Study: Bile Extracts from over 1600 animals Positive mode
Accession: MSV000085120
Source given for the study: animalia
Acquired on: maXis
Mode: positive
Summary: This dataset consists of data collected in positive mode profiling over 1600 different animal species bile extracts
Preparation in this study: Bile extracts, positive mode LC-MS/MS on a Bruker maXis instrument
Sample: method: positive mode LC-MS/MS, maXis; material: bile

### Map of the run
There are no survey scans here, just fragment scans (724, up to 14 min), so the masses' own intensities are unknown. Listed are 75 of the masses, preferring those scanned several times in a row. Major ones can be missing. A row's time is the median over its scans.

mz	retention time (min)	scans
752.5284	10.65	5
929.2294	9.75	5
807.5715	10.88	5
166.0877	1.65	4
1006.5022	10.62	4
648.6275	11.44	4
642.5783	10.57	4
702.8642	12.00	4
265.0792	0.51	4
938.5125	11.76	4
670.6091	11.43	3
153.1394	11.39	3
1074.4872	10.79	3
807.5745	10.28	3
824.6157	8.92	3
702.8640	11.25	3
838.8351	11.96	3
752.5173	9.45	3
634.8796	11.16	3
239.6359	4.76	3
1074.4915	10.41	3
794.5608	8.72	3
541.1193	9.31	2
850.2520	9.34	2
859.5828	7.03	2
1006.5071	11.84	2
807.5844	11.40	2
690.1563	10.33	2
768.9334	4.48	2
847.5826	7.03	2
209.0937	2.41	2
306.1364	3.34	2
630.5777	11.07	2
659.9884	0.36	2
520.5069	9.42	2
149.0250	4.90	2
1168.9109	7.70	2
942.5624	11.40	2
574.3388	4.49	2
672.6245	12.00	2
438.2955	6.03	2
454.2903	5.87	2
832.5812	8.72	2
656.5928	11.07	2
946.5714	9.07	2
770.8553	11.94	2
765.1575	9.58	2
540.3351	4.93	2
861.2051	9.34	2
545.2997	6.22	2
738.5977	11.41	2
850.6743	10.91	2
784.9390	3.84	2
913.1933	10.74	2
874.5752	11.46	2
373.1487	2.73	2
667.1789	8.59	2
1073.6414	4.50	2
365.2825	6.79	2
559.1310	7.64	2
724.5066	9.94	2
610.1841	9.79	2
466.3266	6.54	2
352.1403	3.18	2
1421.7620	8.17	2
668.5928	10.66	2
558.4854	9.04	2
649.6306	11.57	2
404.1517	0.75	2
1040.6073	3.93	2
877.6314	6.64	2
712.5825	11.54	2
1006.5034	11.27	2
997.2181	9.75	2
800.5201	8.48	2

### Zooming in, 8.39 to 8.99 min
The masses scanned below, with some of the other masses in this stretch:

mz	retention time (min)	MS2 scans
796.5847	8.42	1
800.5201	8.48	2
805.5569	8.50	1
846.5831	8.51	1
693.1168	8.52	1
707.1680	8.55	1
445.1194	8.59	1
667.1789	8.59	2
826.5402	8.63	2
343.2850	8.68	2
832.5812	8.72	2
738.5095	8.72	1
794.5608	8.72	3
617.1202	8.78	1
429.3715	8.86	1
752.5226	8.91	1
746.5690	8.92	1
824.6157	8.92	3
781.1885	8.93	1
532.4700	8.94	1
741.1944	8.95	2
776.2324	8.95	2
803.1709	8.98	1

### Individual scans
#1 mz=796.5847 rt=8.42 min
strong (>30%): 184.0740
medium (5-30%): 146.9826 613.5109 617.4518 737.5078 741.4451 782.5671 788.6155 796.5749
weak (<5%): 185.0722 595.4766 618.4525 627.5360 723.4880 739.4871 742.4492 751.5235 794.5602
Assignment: Best ion formula, uncertain: C45H83NO8P+.
Fragment ions:
- 782.5671: C44H81NO8P+ (CH2 lost)
- 617.4518: C34H66O7P+
- 184.0740: C5H15NO4P+

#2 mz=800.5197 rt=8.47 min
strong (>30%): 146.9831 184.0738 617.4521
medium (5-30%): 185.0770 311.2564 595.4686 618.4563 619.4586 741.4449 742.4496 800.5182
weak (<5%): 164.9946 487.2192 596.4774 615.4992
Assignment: The ion is C44H76NNaO8P+. (p = 0.98). Likely class: Glycerophospholipids.
Fragment ions:
- 800.5182: C44H76NNaO8P+ (precursor)
- 741.4449: C41H67NaO8P+ (C3H9N lost)
- 311.2564: C17H36NaO3+
- 146.9831: C2H5NaO4P+

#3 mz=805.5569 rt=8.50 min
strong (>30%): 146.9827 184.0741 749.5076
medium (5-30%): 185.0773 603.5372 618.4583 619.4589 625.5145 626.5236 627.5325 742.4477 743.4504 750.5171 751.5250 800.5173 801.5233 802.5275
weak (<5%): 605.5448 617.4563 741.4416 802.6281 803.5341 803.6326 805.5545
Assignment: Best ion formula, uncertain: C46H79NO8P+. What was isolated is the M+1 isotope of that ion. (p = 0.52)

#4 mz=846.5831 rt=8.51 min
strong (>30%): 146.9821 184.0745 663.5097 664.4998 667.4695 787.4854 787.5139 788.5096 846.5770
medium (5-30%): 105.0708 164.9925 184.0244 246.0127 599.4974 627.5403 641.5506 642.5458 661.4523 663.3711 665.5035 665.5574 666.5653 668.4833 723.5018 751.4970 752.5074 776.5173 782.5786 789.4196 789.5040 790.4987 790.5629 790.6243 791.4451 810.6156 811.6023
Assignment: Precursor loses C3H9N to 787.5139. By mass alone: 105.0708 C8H9+. No confident formula. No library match.

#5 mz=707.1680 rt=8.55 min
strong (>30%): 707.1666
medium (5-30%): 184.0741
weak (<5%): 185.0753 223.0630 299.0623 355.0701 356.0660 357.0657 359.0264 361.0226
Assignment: Reads as siloxane background ion. This scan alone may not settle the call. (p = 0.93)

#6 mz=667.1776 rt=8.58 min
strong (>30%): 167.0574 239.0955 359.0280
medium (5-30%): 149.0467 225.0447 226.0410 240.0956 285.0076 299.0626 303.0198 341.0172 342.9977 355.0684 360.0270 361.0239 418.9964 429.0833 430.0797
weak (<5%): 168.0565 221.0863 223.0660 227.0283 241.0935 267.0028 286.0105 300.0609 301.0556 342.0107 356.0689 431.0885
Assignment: Reads as siloxane background ion. (p = 0.95)

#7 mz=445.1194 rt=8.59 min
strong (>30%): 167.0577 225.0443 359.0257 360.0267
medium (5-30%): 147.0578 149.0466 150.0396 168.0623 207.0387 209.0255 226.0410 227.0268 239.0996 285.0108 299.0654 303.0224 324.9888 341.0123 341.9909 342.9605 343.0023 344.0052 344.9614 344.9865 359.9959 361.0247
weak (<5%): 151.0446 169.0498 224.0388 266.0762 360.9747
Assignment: Reads as siloxane background ion. (p = 0.95)

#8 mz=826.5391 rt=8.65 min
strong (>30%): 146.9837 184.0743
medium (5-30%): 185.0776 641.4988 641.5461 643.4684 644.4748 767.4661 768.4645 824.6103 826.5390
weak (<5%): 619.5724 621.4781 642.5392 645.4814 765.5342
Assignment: A weak lead: PC 40:9;O, C48H78NO9P, [M+H-H2O]+. This scan alone may not settle the call. (p = 0.60).
Fragment ions:
- 826.5390: C48H77NO8P+ (precursor)
- 768.4645: C44H67NO8P+ (C4H10 lost)
- 767.4661: C45H68O8P+ (C3H9N lost)
- 184.0743: C5H15NO4P+
- 146.9837: C4H4O4P+

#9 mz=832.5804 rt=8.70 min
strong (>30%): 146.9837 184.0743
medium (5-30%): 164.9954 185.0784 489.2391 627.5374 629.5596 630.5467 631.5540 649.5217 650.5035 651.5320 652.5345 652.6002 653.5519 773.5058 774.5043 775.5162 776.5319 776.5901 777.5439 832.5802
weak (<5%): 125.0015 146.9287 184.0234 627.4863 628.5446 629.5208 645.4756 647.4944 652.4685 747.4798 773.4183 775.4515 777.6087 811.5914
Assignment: Best ion formula, uncertain: C46H84NNaO8P+. (p = 0.61). Likely class: Glycerophospholipids.
Fragment ions:
- 832.5802: C46H84NNaO8P+ (precursor)
- 776.5901: C44H84NNaO6P+ (C2O2 lost)
- 775.5162: C42H75NNaO8P+•
- 774.5043: C42H74NNaO8P+ (C4H10 lost)
- 773.5058: C43H75NaO8P+ (C3H9N lost)
- 489.2391: C25H39NaO6P+
- 146.9837: C4H4O4P+

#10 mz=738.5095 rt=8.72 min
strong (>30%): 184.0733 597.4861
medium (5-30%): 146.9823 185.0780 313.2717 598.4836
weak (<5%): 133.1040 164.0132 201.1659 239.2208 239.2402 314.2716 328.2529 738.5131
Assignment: The ion is C41H73NO8P+. (p = 0.99). Likely class: Glycerophospholipids.
Fragment ions:
- 738.5131: C41H73NO8P+ (precursor)
- 201.1659: C15H21+
- 184.0733: C5H15NO4P+

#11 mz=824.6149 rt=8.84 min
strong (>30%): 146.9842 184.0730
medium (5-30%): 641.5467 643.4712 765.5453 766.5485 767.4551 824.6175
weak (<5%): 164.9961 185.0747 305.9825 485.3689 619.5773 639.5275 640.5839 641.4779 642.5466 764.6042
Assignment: Best ion formula, uncertain: C47H87NO8P+.
Fragment ions:
- 824.6175: C47H87NO8P+ (precursor)
- 765.5453: C44H78O8P+ (C3H9N lost)
- 643.4712: C36H68O7P+
- 642.5466: C41H72NO4+
- 184.0730: C5H15NO4P+
- 146.9842: C4H4O4P+

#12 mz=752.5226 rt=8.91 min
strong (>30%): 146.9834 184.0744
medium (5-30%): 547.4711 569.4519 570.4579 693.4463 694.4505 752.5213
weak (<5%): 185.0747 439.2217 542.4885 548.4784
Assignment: Best ion formula, uncertain: C42H75NO8P+. (p = 0.50).
Fragment ions:
- 752.5213: C42H75NO8P+ (precursor)
- 693.4463: C39H66O8P+ (C3H9N lost)
- 547.4711: C35H63O4+
- 184.0744: C5H15NO4P+

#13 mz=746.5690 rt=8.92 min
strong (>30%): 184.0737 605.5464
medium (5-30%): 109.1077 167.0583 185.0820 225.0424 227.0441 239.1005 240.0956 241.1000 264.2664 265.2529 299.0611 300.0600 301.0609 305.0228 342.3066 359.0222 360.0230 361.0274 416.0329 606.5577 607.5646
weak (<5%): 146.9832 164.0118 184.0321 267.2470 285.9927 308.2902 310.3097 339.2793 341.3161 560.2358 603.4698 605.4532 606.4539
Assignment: The ion is C41H81NO8P+. (p = 0.98). Likely class: Glycerophospholipids.
Fragment ions:
- 607.5646: C39H75O4+
- 606.5577: C35H77NO4P+
- 606.4539: C32H65NO7P+
- 605.4532: C33H66O7P+
- 310.3097: C20H40NO+
- 265.2529: C18H33O+
- 241.1000: C12H18O3P+
- 185.0820: C9H13O4+
- 184.0737: C5H15NO4P+
- 167.0583: C8H9NO3+•
- 164.0118: C4H7NO4P+

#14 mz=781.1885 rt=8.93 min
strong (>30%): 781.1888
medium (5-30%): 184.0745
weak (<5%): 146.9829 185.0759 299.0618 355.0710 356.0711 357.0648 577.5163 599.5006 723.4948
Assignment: Reads as siloxane background ion. This scan alone may not settle the call. (p = 0.93)

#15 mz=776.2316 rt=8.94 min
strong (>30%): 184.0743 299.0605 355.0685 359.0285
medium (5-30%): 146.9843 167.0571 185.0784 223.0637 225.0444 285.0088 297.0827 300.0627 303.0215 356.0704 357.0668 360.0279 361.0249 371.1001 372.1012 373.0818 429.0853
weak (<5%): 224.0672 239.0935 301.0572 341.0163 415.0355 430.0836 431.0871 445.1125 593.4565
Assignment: Reads as siloxane background ion. This scan alone may not settle the call. (p = 0.93)

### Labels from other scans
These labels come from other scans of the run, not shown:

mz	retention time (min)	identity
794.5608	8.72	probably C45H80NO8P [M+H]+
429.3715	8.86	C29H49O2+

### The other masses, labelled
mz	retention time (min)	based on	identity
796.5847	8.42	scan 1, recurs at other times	tentatively C45H83NO8P+ (perhaps background, or a peak's tail)
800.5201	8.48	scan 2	C44H76NNaO8P+
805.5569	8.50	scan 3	perhaps an isotope peak of C46H79NO8P+
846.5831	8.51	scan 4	unknown
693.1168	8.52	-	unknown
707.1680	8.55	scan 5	probably a siloxane background ion
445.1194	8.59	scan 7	probably a siloxane background ion
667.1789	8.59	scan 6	probably a siloxane background ion
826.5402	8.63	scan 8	tentatively PC 40:9;O, C48H78NO9P [M+H-H2O]+
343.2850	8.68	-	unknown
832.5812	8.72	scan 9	tentatively C46H84NNaO8P+
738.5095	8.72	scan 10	C41H73NO8P+
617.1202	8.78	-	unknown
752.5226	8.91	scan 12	tentatively C42H75NO8P+
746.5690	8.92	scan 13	C41H81NO8P+
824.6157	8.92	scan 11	tentatively C47H87NO8P+
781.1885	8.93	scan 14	probably a siloxane background ion
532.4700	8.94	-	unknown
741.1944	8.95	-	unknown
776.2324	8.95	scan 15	probably a siloxane background ion
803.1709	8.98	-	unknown